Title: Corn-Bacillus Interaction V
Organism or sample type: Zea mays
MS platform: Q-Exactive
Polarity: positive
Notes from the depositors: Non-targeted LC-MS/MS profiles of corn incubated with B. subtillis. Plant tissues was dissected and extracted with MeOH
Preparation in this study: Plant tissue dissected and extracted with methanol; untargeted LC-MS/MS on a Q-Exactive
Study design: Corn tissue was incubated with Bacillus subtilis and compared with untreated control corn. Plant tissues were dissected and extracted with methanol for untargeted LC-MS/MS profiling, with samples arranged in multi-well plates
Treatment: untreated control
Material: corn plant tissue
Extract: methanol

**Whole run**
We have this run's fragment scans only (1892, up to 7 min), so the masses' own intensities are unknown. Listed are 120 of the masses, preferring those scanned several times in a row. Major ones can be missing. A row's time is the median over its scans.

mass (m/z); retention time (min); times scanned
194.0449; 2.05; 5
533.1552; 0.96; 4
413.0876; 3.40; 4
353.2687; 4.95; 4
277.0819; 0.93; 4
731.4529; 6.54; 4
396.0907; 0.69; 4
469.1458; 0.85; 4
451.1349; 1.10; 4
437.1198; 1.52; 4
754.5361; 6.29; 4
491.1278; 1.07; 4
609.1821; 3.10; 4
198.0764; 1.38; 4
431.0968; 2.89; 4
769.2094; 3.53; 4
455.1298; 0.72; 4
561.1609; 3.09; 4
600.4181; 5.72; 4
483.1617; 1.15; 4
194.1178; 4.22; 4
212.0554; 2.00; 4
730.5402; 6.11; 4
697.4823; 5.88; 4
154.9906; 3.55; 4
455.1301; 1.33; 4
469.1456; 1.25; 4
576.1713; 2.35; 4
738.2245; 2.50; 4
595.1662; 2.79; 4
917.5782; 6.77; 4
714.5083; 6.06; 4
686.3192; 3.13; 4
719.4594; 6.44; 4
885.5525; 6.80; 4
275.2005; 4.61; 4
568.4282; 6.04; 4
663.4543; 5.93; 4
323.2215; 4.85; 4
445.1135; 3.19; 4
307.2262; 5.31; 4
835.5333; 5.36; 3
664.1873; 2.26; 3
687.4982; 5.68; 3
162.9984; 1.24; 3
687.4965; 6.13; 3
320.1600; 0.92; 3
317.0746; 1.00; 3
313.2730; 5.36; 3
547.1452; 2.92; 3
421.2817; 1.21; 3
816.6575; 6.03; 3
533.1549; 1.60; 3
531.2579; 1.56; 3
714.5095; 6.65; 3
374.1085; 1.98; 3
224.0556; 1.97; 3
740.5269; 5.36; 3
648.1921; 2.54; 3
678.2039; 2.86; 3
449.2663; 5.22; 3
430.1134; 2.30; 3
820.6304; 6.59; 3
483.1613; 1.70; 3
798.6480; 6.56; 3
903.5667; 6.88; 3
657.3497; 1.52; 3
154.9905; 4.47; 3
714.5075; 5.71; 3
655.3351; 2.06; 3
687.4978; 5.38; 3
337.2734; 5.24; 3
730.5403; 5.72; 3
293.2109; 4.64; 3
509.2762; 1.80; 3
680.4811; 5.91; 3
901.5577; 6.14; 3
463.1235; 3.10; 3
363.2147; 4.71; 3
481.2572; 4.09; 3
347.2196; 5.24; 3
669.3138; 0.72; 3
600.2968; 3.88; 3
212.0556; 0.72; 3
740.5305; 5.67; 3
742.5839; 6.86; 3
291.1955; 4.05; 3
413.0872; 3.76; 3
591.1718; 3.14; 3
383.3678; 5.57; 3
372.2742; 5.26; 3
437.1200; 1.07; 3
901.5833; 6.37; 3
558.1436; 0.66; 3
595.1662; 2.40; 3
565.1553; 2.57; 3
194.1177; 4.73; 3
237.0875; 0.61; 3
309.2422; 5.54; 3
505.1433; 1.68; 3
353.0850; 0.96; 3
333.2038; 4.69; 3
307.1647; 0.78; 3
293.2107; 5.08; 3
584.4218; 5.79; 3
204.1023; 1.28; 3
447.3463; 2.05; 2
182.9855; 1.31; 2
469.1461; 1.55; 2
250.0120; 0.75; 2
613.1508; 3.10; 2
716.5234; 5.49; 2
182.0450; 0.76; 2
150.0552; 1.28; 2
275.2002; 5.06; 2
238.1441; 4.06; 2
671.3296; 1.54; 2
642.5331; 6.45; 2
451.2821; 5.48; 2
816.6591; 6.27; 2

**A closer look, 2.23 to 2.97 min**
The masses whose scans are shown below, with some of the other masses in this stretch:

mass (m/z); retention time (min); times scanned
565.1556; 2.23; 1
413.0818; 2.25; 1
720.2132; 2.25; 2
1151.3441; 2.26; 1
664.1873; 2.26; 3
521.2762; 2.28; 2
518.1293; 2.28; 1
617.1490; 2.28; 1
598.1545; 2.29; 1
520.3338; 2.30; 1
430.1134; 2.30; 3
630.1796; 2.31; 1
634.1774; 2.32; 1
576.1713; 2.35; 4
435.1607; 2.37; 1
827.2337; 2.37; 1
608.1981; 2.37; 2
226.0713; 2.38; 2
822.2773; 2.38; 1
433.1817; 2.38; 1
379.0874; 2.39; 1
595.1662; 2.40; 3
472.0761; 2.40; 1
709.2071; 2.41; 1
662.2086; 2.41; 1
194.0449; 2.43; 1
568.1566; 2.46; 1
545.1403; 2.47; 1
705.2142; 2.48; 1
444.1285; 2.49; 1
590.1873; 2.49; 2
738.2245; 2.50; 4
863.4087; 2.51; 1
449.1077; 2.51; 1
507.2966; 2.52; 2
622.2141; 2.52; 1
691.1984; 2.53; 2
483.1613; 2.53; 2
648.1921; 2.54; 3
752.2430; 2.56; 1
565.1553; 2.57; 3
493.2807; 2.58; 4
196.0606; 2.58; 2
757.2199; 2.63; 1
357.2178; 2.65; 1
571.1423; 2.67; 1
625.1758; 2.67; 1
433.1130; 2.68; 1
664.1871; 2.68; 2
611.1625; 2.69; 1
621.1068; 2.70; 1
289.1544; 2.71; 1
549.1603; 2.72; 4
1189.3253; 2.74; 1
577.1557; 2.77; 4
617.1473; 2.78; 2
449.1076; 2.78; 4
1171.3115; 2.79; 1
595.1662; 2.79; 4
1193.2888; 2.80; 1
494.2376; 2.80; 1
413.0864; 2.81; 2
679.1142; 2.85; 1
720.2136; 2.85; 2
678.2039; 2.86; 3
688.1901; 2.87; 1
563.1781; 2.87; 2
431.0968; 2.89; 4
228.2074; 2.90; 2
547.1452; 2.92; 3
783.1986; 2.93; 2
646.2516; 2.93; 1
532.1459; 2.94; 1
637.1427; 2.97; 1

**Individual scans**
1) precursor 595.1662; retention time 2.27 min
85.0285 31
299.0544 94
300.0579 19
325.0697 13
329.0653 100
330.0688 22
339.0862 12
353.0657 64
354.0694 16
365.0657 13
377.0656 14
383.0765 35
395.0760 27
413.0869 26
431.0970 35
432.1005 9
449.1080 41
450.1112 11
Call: Composition C27H31O15+; not identified further. Confidence 1.00.
Peaks:
  m/z 85.0285 C4H5O2+
  m/z 299.0544 C16H11O6+
  m/z 325.0697 C18H13O6+
  m/z 329.0653 C17H13O7+
  m/z 339.0862 C19H15O6+
  m/z 353.0657 C19H13O7+
  m/z 383.0765 C20H15O8+
  m/z 413.0869 C21H17O9+ loss of C6H14O6
  m/z 431.0970 C21H19O10+ loss of C6H12O5
  m/z 449.1080 C21H21O11+ loss of C6H10O4

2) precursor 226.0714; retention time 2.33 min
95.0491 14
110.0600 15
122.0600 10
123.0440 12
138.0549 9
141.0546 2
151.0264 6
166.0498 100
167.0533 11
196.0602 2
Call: Level 3: C10H11NO5 | [M+H]+ | HDMBOA or isomer | C1(=O)C(O)Oc2cc(OC)ccc2N1OC. (Benzoxazines).
Peaks:
  m/z 110.0600 C6H8NO+ loss of C4H4O4
  m/z 122.0600 C7H8NO+ loss of C3H4O4
  m/z 138.0549 C7H8NO2+ loss of C3H4O3
  m/z 166.0498 C8H8NO3+ loss of C2H4O2

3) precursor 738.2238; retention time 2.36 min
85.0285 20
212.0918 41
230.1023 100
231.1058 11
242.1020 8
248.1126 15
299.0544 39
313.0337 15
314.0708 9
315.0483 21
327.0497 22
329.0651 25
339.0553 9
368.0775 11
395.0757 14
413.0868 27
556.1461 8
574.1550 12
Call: Ion C33H40NO18+, likely [M+H]+ of C33H39NO18; structure open. Confidence 0.80.
Peaks:
  m/z 85.0285 C4H5O2+
  m/z 212.0918 C10H14NO4+
  m/z 230.1023 C10H16NO5+
  m/z 242.1020 C11H16NO5+
  m/z 248.1126 C10H18NO6+
  m/z 299.0544 C16H11O6+
  m/z 313.0337 C16H9O7+
  m/z 314.0708 C9H16NO11+
  m/z 327.0497 C17H11O7+
  m/z 329.0651 C17H13O7+
  m/z 339.0553 C11H15O12+
  m/z 368.0775 C19H14NO7+
  m/z 395.0757 C21H15O8+
  m/z 413.0868 C21H17O9+
  m/z 556.1461 C27H26NO12+ loss of C6H14O6
  m/z 574.1550 C27H28NO13+ loss of C6H12O5

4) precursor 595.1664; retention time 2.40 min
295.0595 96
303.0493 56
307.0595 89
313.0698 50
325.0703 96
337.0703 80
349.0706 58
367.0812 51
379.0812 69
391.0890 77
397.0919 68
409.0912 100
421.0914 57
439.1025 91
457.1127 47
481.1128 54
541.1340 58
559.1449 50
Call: Formula C27H30O15, ion [M+H]+. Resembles Vicenin 2 (O=c1cc(-c2ccc(O)cc2)oc2c(C3OC(CO)C(O)C(O)C3O)c(O)c(C3OC(CO)C(O)C(O)C3O)c(O)c12) but not peak for peak; possibly an isomer. Could also be 5,7-dihydroxy-3-(4-hydroxyphenyl)-6,8-bis[3,4,5-trihydroxy-6-(hydroxymethyl)oxan-2-yl]chromen-4-one (O=c1c(-c2ccc(O)cc2)coc2c(C3OC(CO)C(O)C(O)C3O)c(O)c(C3OC(CO)C(O)C(O)C3O)c(O)c12).
Peaks:
  m/z 295.0595 C17H11O5+
  m/z 307.0595 C18H11O5+
  m/z 313.0698 C17H13O6+
  m/z 325.0703 C18H13O6+
  m/z 337.0703 C19H13O6+
  m/z 367.0812 C20H15O7+
  m/z 457.1127 C23H21O10+ loss of C4H10O5
  m/z 481.1128 C25H21O10+
  m/z 541.1340 C27H25O12+ loss of 3 H2O
  m/z 559.1449 C27H27O13+ loss of 2 H2O

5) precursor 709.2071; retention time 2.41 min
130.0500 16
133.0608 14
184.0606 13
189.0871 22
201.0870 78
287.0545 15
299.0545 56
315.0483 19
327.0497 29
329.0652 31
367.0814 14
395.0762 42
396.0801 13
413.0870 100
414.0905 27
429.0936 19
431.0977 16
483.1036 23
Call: By mass alone: 130.0500 C5H8NO3+.

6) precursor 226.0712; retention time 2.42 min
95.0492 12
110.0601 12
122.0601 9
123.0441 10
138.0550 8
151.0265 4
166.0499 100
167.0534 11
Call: Composition C10H12NO5+; not identified further. Confidence 1.00.
Peaks:
  m/z 95.0492 C6H7O+ loss of C4H5NO4
  m/z 110.0601 C6H8NO+ loss of C4H4O4
  m/z 122.0601 C7H8NO+ loss of C3H4O4
  m/z 123.0441 C7H7O2+ loss of C3H5NO3
  m/z 138.0550 C7H8NO2+ loss of C3H4O3
  m/z 166.0499 C8H8NO3+ loss of C2H4O2

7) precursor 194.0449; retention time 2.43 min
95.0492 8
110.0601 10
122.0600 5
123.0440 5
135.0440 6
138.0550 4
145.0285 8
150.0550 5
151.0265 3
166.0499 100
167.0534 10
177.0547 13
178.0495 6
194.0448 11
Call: Composition C9H8NO4+; not identified further. May be an in-source fragment. Confidence 1.00.
Peaks:
  m/z 95.0492 C6H7O+ loss of C3HNO3
  m/z 110.0601 C6H8NO+ loss of C3O3
  m/z 122.0600 C7H8NO+ loss of C2O3
  m/z 123.0440 C7H7O2+ loss of C2HNO2
  m/z 135.0440 C8H7O2+ loss of CHNO2
  m/z 150.0550 C8H8NO2+ loss of CO2
  m/z 166.0499 C8H8NO3+ loss of CO
  m/z 194.0448 precursor

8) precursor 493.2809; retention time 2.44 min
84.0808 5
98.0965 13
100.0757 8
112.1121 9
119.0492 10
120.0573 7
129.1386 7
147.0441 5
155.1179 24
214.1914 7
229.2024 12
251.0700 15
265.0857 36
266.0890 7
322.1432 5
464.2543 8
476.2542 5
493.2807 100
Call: [M+H]+ of C28H36N4O4; a weak lead is O=C1C2c3cc(ccc3OC2c2ccc(O)cc2)C2CC(O)=NCCCN1CCCCNCCCN2 or something close to it. Confidence 0.51. Class: 2-arylbenzofuran flavonoids.
Chance of each structure for C28H36N4O4 [M+H]+:
  0.38 O=C1C2c3cc(ccc3OC2c2ccc(O)cc2)C2CC(O)=NCCCN1CCCCNCCCN2
  0.10 O=C1CC2NCCCNCCCCN(CCCN1)C(=O)C=Cc1ccc(O)c(c1)Oc1ccc2cc1
  0.05 O=C1CC2NCCCNCCCCN(CCCN1)C(=O)C1c3c(cccc32)OC1c1ccc(O)cc1
  0.47 none of these
Peaks:
  m/z 84.0808 C5H10N+
  m/z 98.0965 C6H12N+
  m/z 100.0757 C5H10NO+
  m/z 112.1121 C7H14N+
  m/z 119.0492 C8H7O+
  m/z 120.0573 C8H8O+•
  m/z 129.1386 C7H17N2+
  m/z 147.0441 C9H7O2+
  m/z 155.1179 C8H15N2O+
  m/z 214.1914 C11H24N3O+
  m/z 229.2024 C11H25N4O+
  m/z 251.0700 C16H11O3+
  m/z 265.0857 C17H13O3+
  m/z 322.1432 C20H20NO3+ loss of C8H17N3O
  m/z 464.2543 C27H34N3O4+ loss of CH3N
  m/z 476.2542 C28H34N3O4+ loss of NH3
  m/z 493.2807 precursor

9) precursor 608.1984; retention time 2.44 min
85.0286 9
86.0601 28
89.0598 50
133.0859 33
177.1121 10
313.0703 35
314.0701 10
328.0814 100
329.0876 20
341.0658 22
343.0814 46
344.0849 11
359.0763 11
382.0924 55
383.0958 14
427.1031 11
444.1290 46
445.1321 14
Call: Ion C28H34NO14+, likely [M+H]+ of C28H33NO14; structure open. Confidence 0.81.
Peaks:
  m/z 85.0286 C4H5O2+
  m/z 86.0601 C4H8NO+
  m/z 89.0598 C4H9O2+
  m/z 133.0859 C6H13O3+
  m/z 177.1121 C8H17O4+
  m/z 313.0703 C17H13O6+
  m/z 328.0814 C17H14NO6+
  m/z 341.0658 C18H13O7+
  m/z 343.0814 C18H15O7+
  m/z 359.0763 C18H15O8+
  m/z 382.0924 C20H16NO7+
  m/z 427.1031 C22H19O9+ loss of C6H15NO5
  m/z 444.1290 C22H22NO9+ loss of C6H12O5

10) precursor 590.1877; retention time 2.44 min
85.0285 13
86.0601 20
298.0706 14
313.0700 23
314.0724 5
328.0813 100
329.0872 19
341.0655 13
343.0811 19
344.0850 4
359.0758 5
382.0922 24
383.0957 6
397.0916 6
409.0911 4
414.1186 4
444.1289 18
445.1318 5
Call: Tentative composition C28H32NO13+. Confidence 0.59.
Peaks:
  m/z 85.0285 C4H5O2+
  m/z 86.0601 C4H8NO+
  m/z 298.0706 C16H12NO5+
  m/z 313.0700 C17H13O6+
  m/z 328.0813 C17H14NO6+
  m/z 341.0655 C18H13O7+
  m/z 343.0811 C18H15O7+
  m/z 359.0758 C18H15O8+
  m/z 382.0922 C20H16NO7+
  m/z 397.0916 C21H17O8+ loss of C7H15NO5
  m/z 444.1289 C22H22NO9+ loss of C6H10O4

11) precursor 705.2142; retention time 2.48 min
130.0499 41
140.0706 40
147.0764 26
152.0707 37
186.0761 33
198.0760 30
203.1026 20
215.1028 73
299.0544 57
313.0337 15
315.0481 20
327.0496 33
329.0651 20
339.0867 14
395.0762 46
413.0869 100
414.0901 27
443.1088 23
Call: Formula C24H40N4O18S ([M+H]+), rings plus double bonds: 7. No structure assigned.
Peaks:
  m/z 130.0499 C5H8NO3+
  m/z 140.0706 C7H10NO2+
  m/z 147.0764 C5H11N2O3+
  m/z 152.0707 C8H10NO2+
  m/z 186.0761 C8H12NO4+
  m/z 198.0760 C9H12NO4+
  m/z 203.1026 C8H15N2O4+
  m/z 215.1028 C9H15N2O4+
  m/z 395.0762 C13H19N2O10S+

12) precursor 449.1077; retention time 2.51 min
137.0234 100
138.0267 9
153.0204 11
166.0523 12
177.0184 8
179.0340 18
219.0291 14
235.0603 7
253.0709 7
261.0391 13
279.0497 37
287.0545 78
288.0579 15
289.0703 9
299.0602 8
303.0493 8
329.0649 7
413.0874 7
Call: Composition C21H21O11+; not identified further. Confidence 1.00.
Peaks:
  m/z 137.0234 C7H5O3+
  m/z 177.0184 C9H5O4+
  m/z 179.0340 C9H7O4+
  m/z 219.0291 C11H7O5+
  m/z 235.0603 C12H11O5+
  m/z 253.0709 C12H13O6+ loss of C9H8O5
  m/z 261.0391 C13H9O6+ loss of C8H12O5
  m/z 279.0497 C13H11O7+ loss of C8H10O4
  m/z 287.0545 C15H11O6+ loss of C6H10O5
  m/z 289.0703 C15H13O6+ loss of C6H8O5
  m/z 299.0602 C9H15O11+ loss of C12H6
  m/z 303.0493 C15H11O7+ loss of C6H10O4
  m/z 329.0649 C17H13O7+ loss of C4H8O4
  m/z 413.0874 C21H17O9+ loss of 2 H2O

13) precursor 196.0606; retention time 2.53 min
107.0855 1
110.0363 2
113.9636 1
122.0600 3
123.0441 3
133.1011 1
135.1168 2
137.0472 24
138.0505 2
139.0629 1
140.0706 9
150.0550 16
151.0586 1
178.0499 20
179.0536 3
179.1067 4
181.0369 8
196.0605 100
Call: Ion C9H10NO4+, likely [M+H]+ of C9H9NO4; structure open. Confidence 0.98.
Chance of each structure for C9H9NO4 [M+H]+:
  0.08 5,6-dimethoxy-1H-2,1-benzoxazol-3-one, COc1cc2[nH]oc(=O)c2cc1OC
  0.06 5,6-dimethoxy-3H-1,3-benzoxazol-2-one, COc1cc2[nH]c(=O)oc2cc1OC
  0.06 2-Hydroxy-6,7-dimethoxybenzoxazole, COc1ccc2[nH]c(=O)oc2c1OC
  0.80 none of these
Peaks:
  m/z 110.0363 C6H6O2+•
  m/z 122.0600 C7H8NO+ loss of C2H2O3
  m/z 123.0441 C7H7O2+ loss of C2H3NO2
  m/z 137.0472 C7H7NO2+•
  m/z 140.0706 C7H10NO2+ loss of C2O2
  m/z 150.0550 C8H8NO2+ loss of CH2O2
  m/z 178.0499 C9H8NO3+ loss of H2O
  m/z 181.0369 C8H7NO4+•
  m/z 196.0605 precursor

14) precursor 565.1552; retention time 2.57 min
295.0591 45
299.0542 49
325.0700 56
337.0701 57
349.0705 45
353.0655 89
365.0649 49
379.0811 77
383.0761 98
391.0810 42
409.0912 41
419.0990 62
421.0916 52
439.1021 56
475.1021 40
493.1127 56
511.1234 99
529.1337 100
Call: Ion C26H29O14+, likely [M+H]+ of C26H28O14; structure open. Confidence 1.00. Class: Flavonoids.
Peaks:
  m/z 295.0591 C17H11O5+
  m/z 299.0542 C16H11O6+
  m/z 325.0700 C18H13O6+
  m/z 337.0701 C19H13O6+
  m/z 353.0655 C19H13O7+
  m/z 383.0761 C20H15O8+ loss of C6H14O6
  m/z 419.0990 C20H19O10+ loss of C6H10O4
  m/z 421.0916 C23H17O8+
  m/z 439.1021 C23H19O9+
  m/z 475.1021 C26H19O9+
  m/z 493.1127 C26H21O10+
  m/z 511.1234 C26H23O11+ loss of 3 H2O
  m/z 529.1337 C26H25O12+ loss of 2 H2O

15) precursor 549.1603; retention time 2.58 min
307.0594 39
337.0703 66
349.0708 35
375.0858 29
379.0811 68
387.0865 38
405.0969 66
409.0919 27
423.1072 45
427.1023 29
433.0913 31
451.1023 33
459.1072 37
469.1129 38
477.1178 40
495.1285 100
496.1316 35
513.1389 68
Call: Level 3: related to the [M+H]+ ion of Isoviolanthin, CC1OC(c2c(O)c(C3OC(CO)C(O)C(O)C3O)c3oc(-c4ccc(O)cc4)cc(=O)c3c2O)C(O)C(O)C1O, with -CH2O (-30.0106 Da). Ion C26H29O13+, neutral C26H28O13. The scaffold is a hypothesis.
Peaks:
  m/z 307.0594 C18H11O5+
  m/z 337.0703 C19H13O6+
  m/z 387.0865 C23H15O6+
  m/z 405.0969 C23H17O7+
  m/z 423.1072 C23H19O8+
  m/z 427.1023 C22H19O9+ loss of C4H10O4
  m/z 433.0913 C24H17O8+
  m/z 451.1023 C24H19O9+
  m/z 459.1072 C26H19O8+
  m/z 469.1129 C24H21O10+
  m/z 477.1178 C26H21O9+
  m/z 495.1285 C26H23O10+ loss of 3 H2O
  m/z 513.1389 C26H25O11+ loss of 2 H2O

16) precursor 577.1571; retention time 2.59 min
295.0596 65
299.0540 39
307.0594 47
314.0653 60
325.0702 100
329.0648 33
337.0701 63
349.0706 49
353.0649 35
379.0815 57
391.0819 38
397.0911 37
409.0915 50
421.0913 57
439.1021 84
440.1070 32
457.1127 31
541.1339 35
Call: Composition C27H29O14+; not identified further. Confidence 1.00.
Peaks:
  m/z 295.0596 C17H11O5+
  m/z 299.0540 C16H11O6+
  m/z 307.0594 C18H11O5+
  m/z 325.0702 C18H13O6+
  m/z 329.0648 C17H13O7+
  m/z 337.0701 C19H13O6+
  m/z 349.0706 C20H13O6+
  m/z 353.0649 C19H13O7+
  m/z 379.0815 C21H15O7+ loss of C6H14O7
  m/z 397.0911 C21H17O8+ loss of C6H12O6
  m/z 409.0915 C22H17O8+ loss of C5H12O6
  m/z 439.1021 C23H19O9+ loss of C4H10O5
  m/z 457.1127 C23H21O10+ loss of C4H8O4
  m/z 541.1339 C27H25O12+ loss of 2 H2O

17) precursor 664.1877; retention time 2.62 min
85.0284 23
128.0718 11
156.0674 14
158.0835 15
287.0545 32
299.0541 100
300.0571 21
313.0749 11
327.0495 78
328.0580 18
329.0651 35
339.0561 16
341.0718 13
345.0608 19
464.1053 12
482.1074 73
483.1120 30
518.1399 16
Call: Ion C30H34NO16+, likely [M+H]+ of C30H33NO16; structure open. Confidence 0.93.
Peaks:
  m/z 85.0284 C4H5O2+
  m/z 287.0545 C15H11O6+
  m/z 299.0541 C16H11O6+
  m/z 313.0749 C20H11NO3+•
  m/z 327.0495 C17H11O7+
  m/z 328.0580 C17H12O7+•
  m/z 329.0651 C17H13O7+
  m/z 339.0561 C11H15O12+
  m/z 341.0718 C11H17O12+
  m/z 345.0608 C17H13O8+
  m/z 464.1053 C17H22NO14+
  m/z 482.1074 C24H20NO10+ loss of C6H14O6
  m/z 518.1399 C25H26O12+•

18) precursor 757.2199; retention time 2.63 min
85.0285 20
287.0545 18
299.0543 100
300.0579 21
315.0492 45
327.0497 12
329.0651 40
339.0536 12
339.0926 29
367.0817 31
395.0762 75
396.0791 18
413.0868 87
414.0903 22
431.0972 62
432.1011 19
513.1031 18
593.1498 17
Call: Composition C33H41O20+; not identified further. Confidence 1.00.
Peaks:
  m/z 85.0285 C4H5O2+
  m/z 287.0545 C15H11O6+
  m/z 299.0543 C16H11O6+
  m/z 315.0492 C16H11O7+
  m/z 327.0497 C17H11O7+
  m/z 329.0651 C17H13O7+
  m/z 339.0926 C12H19O11+
  m/z 367.0817 C20H15O7+
  m/z 395.0762 C21H15O8+
  m/z 413.0868 C21H17O9+
  m/z 431.0972 C21H19O10+
  m/z 593.1498 C27H29O15+ loss of C6H12O5

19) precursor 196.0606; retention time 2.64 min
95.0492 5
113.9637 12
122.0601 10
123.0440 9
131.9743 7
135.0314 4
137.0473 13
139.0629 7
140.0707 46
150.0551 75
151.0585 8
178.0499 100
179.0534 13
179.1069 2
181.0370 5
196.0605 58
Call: Composition C9H10NO4+; not identified further. Confidence 1.00.
Peaks:
  m/z 95.0492 C6H7O+ loss of C3H3NO3
  m/z 122.0601 C7H8NO+ loss of C2H2O3
  m/z 123.0440 C7H7O2+ loss of C2H3NO2
  m/z 137.0473 C7H7NO2+•
  m/z 140.0707 C7H10NO2+ loss of C2O2
  m/z 150.0551 C8H8NO2+ loss of CH2O2
  m/z 178.0499 C9H8NO3+ loss of H2O
  m/z 196.0605 precursor

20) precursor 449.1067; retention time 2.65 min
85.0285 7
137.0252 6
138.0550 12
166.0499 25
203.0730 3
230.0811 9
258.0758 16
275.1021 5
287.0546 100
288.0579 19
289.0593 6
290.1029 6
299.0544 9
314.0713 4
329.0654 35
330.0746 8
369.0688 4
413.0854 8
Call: Composition C21H21O11+; not identified further. Confidence 0.99. Class: Flavonoids.
Peaks:
  m/z 85.0285 C4H5O2+
  m/z 287.0546 C15H11O6+ loss of C6H10O5
  m/z 299.0544 C16H11O6+ loss of C5H10O5
  m/z 329.0654 C17H13O7+ loss of C4H8O4
  m/z 413.0854 C21H17O9+ loss of 2 H2O

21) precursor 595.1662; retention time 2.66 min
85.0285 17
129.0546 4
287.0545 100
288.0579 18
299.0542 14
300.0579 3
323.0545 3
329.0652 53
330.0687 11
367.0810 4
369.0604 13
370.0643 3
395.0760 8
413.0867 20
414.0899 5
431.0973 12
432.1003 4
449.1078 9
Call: Composition C27H31O15+; not identified further. Confidence 1.00.
Peaks:
  m/z 85.0285 C4H5O2+
  m/z 129.0546 C6H9O3+
  m/z 287.0545 C15H11O6+
  m/z 299.0542 C16H11O6+
  m/z 329.0652 C17H13O7+
  m/z 367.0810 C20H15O7+
  m/z 369.0604 C19H13O8+
  m/z 413.0867 C21H17O9+ loss of C6H14O6
  m/z 431.0973 C21H19O10+ loss of C6H12O5
  m/z 449.1078 C21H21O11+ loss of C6H10O4

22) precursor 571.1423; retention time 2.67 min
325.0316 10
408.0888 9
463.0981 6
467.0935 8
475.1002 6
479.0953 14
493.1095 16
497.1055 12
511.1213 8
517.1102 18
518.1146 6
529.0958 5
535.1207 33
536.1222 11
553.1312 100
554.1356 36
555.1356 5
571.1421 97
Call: Appears at about the same time as scan 15, and together they fit one molecule, C26H28O13, as [M+H]+ there and [M+Na]+ here. [M+Na]+ of C26H28O13; a weak lead is Chrysin 6-C-glucoside 8-C-arabinoside, O=c1cc(-c2ccccc2)oc2c(C3OCC(O)C(O)C3O)c(O)c(C3OC(CO)C(O)C(O)C3O)c(O)c12 or something close to it. Confidence 0.60. Class: Flavonoids.
Peaks:
  m/z 325.0316 C15H10NaO7+
  m/z 463.0981 C23H20NaO9+ loss of C3H8O4
  m/z 467.0935 C22H20NaO10+ loss of C4H8O3
  m/z 493.1095 C24H22NaO10+ loss of C2H6O3
  m/z 497.1055 C23H22NaO11+ loss of C3H6O2
  m/z 511.1213 C24H24NaO11+ loss of C2H4O2
  m/z 529.0958 C23H22NaO13+ loss of C3H6
  m/z 553.1312 C26H26NaO12+ loss of H2O
  m/z 571.1421 precursor

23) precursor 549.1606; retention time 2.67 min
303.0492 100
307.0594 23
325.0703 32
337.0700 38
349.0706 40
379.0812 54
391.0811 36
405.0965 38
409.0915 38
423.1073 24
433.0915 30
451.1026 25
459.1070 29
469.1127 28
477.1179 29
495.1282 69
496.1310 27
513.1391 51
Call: Appears at about the same time as scan 22, and the two masses fit one molecule, C26H28O13, as [M+Na]+ there and [M+H]+ here. So this ion is probably C26H29O13+.
Chance of each structure for C26H28O13 [M+H]+:
  0.06 CC1OC(c2c(O)c(C3OCC(O)C(O)C3O)c3oc(-c4ccc(O)cc4)cc(=O)c3c2O)C(O)C(O)C1O (in silico)
  0.04 CC1OC(c2c(O)c(C3OCC(O)C(O)C3O)c(O)c3c(=O)cc(-c4ccc(O)cc4)oc23)C(O)C(O)C1O (in silico)
  0.90 none of these
Peaks:
  m/z 303.0492 C15H11O7+
  m/z 307.0594 C18H11O5+
  m/z 325.0703 C18H13O6+
  m/z 337.0700 C19H13O6+
  m/z 405.0965 C23H17O7+
  m/z 423.1073 C23H19O8+
  m/z 433.0915 C24H17O8+
  m/z 451.1026 C24H19O9+
  m/z 459.1070 C26H19O8+
  m/z 469.1127 C24H21O10+
  m/z 477.1179 C26H21O9+
  m/z 495.1282 C26H23O10+ loss of 3 H2O
  m/z 513.1391 C26H25O11+ loss of 2 H2O

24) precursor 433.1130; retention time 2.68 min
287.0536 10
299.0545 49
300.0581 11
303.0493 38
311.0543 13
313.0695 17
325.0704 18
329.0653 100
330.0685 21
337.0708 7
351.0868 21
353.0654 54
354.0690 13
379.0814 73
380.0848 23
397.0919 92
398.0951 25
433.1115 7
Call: Composition C21H21O10+; not identified further. Confidence 1.00. Class: Flavonoids.
Peaks:
  m/z 299.0545 C16H11O6+ loss of C5H10O4
  m/z 303.0493 C15H11O7+ loss of C6H10O3
  m/z 311.0543 C17H11O6+ loss of C4H10O4
  m/z 313.0695 C17H13O6+ loss of C4H8O4
  m/z 325.0704 C18H13O6+ loss of C3H8O4
  m/z 329.0653 C17H13O7+ loss of C4H8O3
  m/z 337.0708 C19H13O6+
  m/z 351.0868 C20H15O6+
  m/z 353.0654 C19H13O7+
  m/z 379.0814 C21H15O7+ loss of 3 H2O
  m/z 397.0919 C21H17O8+ loss of 2 H2O
  m/z 433.1115 precursor

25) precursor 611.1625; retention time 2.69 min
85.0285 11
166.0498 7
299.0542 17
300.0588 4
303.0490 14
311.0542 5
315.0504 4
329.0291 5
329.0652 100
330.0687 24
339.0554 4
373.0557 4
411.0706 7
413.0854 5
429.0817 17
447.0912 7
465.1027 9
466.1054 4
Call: Composition C27H31O16+; not identified further. Confidence 1.00.
Peaks:
  m/z 85.0285 C4H5O2+
  m/z 299.0542 C16H11O6+
  m/z 303.0490 C15H11O7+
  m/z 311.0542 C17H11O6+
  m/z 329.0291 C16H9O8+
  m/z 329.0652 C17H13O7+
  m/z 373.0557 C18H13O9+
  m/z 413.0854 C21H17O9+ loss of C6H14O7
  m/z 429.0817 C21H17O10+ loss of C6H14O6
  m/z 447.0912 C21H19O11+ loss of C6H12O5
  m/z 465.1027 C21H21O12+ loss of C6H10O4

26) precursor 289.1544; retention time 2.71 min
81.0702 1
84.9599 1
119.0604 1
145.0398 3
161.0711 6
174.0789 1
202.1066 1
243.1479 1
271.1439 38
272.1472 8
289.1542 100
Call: Ion C16H21N2O3+, likely [M+H]+ of C16H20N2O3; structure open. Confidence 0.72.
Peaks:
  m/z 145.0398 C8H5N2O+ loss of C8H16O2
  m/z 161.0711 C9H9N2O+ loss of C7H12O2
  m/z 271.1439 C16H19N2O2+ loss of H2O
  m/z 289.1542 precursor

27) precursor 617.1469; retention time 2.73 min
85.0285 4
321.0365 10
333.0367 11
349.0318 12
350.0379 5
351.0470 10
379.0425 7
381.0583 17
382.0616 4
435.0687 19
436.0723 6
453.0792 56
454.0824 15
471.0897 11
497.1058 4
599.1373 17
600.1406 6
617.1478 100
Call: Likely 2''-O-rhamnosylisoorietin, CC1OC(OC2C(c3c(O)cc4oc(-c5ccc(O)c(O)c5)cc(=O)c4c3O)OC(CO)C(O)C2O)C(O)C(O)C1O or a close isomer (C27H30O15, [M+Na]+). Confidence 0.85.
Chance of each structure for C27H30O15 [M+Na]+:
  0.33 2''-O-rhamnosylisoorietin, CC1OC(OC2C(c3c(O)cc4oc(-c5ccc(O)c(O)c5)cc(=O)c4c3O)OC(CO)C(O)C2O)C(O)C(O)C1O
  0.04 Orientin 2''-O-rhamnoside, CC1OC(OC2C(c3c(O)cc(O)c4c(=O)cc(-c5ccc(O)c(O)c5)oc34)OC(CO)C(O)C2O)C(O)C(O)C1O
  0.63 none of these
Peaks:
  m/z 85.0285 C4H5O2+
  m/z 321.0365 C16H10NaO6+
  m/z 333.0367 C17H10NaO6+
  m/z 349.0318 C17H10NaO7+
  m/z 351.0470 C17H12NaO7+
  m/z 379.0425 C18H12NaO8+
  m/z 381.0583 C18H14NaO8+
  m/z 435.0687 C21H16NaO9+ loss of C6H14O6
  m/z 453.0792 C21H18NaO10+ loss of C6H12O5
  m/z 471.0897 C21H20NaO11+ loss of C6H10O4
  m/z 599.1373 C27H28NaO14+ loss of H2O
  m/z 617.1478 precursor

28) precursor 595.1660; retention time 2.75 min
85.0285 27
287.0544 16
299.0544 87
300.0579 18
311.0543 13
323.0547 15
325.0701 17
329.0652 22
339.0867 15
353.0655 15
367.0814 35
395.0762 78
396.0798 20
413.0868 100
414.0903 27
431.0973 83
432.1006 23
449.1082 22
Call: Appears at about the same time as scan 27, and together they fit one molecule, C27H30O15, as [M+Na]+ there and [M+H]+ here. So this ion is probably C27H31O15+.
Peaks:
  m/z 85.0285 C4H5O2+
  m/z 287.0544 C15H11O6+
  m/z 299.0544 C16H11O6+
  m/z 311.0543 C17H11O6+
  m/z 323.0547 C18H11O6+
  m/z 325.0701 C18H13O6+
  m/z 329.0652 C17H13O7+
  m/z 339.0867 C19H15O6+
  m/z 353.0655 C19H13O7+
  m/z 367.0814 C20H15O7+
  m/z 413.0868 C21H17O9+ loss of C6H14O6
  m/z 431.0973 C21H19O10+ loss of C6H12O5
  m/z 449.1082 C21H21O11+ loss of C6H10O4

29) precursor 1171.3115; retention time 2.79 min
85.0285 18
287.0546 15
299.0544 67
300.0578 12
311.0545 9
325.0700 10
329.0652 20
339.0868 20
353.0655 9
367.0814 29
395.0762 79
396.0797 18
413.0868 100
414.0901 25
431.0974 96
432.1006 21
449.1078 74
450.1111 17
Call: Composition C54H59O29+; not identified further. This ion alone may not settle the call. Confidence 0.94.
Peaks:
  m/z 85.0285 C4H5O2+
  m/z 287.0546 C15H11O6+
  m/z 299.0544 C16H11O6+
  m/z 311.0545 C17H11O6+
  m/z 325.0700 C18H13O6+
  m/z 329.0652 C17H13O7+
  m/z 339.0868 C19H15O6+
  m/z 353.0655 C19H13O7+
  m/z 367.0814 C20H15O7+
  m/z 395.0762 C21H15O8+
  m/z 413.0868 C21H17O9+
  m/z 431.0974 C21H19O10+
  m/z 449.1078 C21H21O11+

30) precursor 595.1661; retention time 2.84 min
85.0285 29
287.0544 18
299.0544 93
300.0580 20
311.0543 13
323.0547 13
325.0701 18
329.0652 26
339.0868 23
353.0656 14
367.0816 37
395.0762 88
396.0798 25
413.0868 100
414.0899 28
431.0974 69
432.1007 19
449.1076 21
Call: Elutes with scan 27, and together they fit one molecule, C27H30O15, as [M+Na]+ there and [M+H]+ here. The ion is then C27H31O15+.
Peaks:
  m/z 85.0285 C4H5O2+
  m/z 287.0544 C15H11O6+
  m/z 299.0544 C16H11O6+
  m/z 311.0543 C17H11O6+
  m/z 323.0547 C18H11O6+
  m/z 325.0701 C18H13O6+
  m/z 329.0652 C17H13O7+
  m/z 339.0868 C19H15O6+
  m/z 353.0656 C19H13O7+
  m/z 367.0816 C20H15O7+
  m/z 413.0868 C21H17O9+ loss of C6H14O6
  m/z 431.0974 C21H19O10+ loss of C6H12O5
  m/z 449.1076 C21H21O11+ loss of C6H10O4

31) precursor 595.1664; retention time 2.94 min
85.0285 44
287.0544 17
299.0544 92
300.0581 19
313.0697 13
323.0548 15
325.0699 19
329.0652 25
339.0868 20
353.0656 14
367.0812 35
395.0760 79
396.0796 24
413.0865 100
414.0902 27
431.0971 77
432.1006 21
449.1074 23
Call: This mass peaks at the same time as that of scan 27, and the two masses fit one molecule, C27H30O15, as [M+Na]+ there and [M+H]+ here. That would make the ion C27H31O15+.
Peaks:
  m/z 85.0285 C4H5O2+
  m/z 287.0544 C15H11O6+
  m/z 299.0544 C16H11O6+
  m/z 313.0697 C17H13O6+
  m/z 323.0548 C18H11O6+
  m/z 325.0699 C18H13O6+
  m/z 329.0652 C17H13O7+
  m/z 339.0868 C19H15O6+
  m/z 353.0656 C19H13O7+
  m/z 367.0812 C20H15O7+
  m/z 413.0865 C21H17O9+ loss of C6H14O6
  m/z 431.0971 C21H19O10+ loss of C6H12O5
  m/z 449.1074 C21H21O11+ loss of C6H10O4

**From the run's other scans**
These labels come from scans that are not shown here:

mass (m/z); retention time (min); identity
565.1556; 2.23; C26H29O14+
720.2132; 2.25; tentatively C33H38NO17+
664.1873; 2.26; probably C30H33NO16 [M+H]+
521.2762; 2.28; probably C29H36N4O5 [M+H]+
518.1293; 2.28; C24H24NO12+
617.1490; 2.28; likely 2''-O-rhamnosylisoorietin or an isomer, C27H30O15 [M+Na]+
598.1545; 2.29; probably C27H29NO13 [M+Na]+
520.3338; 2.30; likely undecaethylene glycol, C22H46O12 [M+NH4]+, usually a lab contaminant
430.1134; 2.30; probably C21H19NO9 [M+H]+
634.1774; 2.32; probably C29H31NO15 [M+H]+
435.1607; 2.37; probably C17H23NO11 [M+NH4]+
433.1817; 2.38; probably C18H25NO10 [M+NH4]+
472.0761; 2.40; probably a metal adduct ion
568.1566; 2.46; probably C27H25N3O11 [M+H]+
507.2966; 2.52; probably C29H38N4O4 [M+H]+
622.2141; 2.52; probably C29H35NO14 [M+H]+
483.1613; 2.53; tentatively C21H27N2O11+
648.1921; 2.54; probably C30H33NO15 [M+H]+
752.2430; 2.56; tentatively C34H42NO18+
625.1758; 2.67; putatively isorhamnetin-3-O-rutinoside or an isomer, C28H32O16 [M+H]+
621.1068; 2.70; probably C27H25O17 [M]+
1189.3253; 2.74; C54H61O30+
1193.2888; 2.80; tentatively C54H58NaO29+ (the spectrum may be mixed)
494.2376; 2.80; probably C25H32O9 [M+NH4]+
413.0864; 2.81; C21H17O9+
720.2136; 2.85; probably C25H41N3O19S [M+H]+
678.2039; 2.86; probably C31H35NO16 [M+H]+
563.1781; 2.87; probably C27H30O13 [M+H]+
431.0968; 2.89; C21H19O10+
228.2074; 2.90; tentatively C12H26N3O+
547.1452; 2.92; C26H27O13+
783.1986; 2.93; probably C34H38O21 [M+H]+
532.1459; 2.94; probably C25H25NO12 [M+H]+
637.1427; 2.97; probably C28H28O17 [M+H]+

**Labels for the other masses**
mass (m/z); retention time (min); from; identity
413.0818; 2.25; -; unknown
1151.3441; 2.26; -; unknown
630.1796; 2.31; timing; probably [M+Na]+ of the molecule that gives 608.1981 (C28H33NO14)
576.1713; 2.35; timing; probably [M+H]+ of the molecule that gives 598.1545 (C27H29NO13)
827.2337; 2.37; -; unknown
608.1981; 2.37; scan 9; probably C28H33NO14 [M+H]+
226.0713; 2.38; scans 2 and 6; tentatively HDMBOA or an isomer, C10H11NO5 [M+H]+
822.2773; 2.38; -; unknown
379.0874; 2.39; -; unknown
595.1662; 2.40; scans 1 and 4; tentatively Vicenin 2 or an isomer, C27H30O15 [M+H]+
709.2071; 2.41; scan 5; unknown
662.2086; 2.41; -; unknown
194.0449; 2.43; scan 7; C9H8NO4+
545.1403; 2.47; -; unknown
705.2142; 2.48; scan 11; probably C24H40N4O18S [M+H]+
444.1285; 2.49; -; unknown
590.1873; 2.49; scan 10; tentatively C28H32NO13+
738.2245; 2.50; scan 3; probably C33H39NO18 [M+H]+
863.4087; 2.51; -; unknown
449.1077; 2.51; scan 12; C21H21O11+
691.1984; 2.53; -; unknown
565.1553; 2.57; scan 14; probably C26H28O14 [M+H]+
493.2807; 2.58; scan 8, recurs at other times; tentatively O=C1C2c3cc(ccc3OC2c2ccc(O)cc2)C2CC(O)=NCCCN1CCCCNCCCN2 or an isomer, C28H36N4O4 [M+H]+ (perhaps background, or a peak's tail)
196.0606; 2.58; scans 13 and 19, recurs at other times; probably C9H9NO4 [M+H]+ (perhaps background, or a peak's tail)
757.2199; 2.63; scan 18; C33H41O20+
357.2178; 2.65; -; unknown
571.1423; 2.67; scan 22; tentatively Chrysin 6-C-glucoside 8-C-arabinoside or an isomer, C26H28O13 [M+Na]+
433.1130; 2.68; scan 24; C21H21O10+
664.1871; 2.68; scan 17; probably C30H33NO16 [M+H]+
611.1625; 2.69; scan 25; C27H31O16+
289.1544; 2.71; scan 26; probably C16H20N2O3 [M+H]+
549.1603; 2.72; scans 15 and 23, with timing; probably [M+H]+ of the molecule that gives 571.1423 (tentatively Chrysin 6-C-glucoside 8-C-arabinoside or an isomer)
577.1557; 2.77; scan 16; C27H29O14+
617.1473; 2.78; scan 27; likely 2''-O-rhamnosylisoorietin or an isomer, C27H30O15 [M+Na]+
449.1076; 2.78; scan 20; C21H21O11+
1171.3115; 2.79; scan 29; probably C54H59O29+
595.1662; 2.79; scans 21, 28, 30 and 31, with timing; probably [M+H]+ of the molecule that gives 617.1473 (likely 2''-O-rhamnosylisoorietin or an isomer)
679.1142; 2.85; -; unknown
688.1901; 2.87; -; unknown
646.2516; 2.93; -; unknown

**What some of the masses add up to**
- At 2.29 min, 2 masses probably come from one molecule, C27H29NO13: 598.1545 [M+Na]+ and 576.1713 [M+H]+.
- At 2.37 min, 2 masses probably come from one molecule, C28H33NO14: 608.1981 [M+H]+ and 630.1796 [M+Na]+.
- At 2.67 min, 2 masses probably come from one molecule, tentatively Chrysin 6-C-glucoside 8-C-arabinoside or an isomer (C26H28O13): 571.1423 [M+Na]+ and 549.1603 [M+H]+.
- At 2.78 min, 2 masses probably come from one molecule, likely 2''-O-rhamnosylisoorietin or an isomer (C27H30O15): 617.1473 [M+Na]+ and 595.1662 [M+H]+.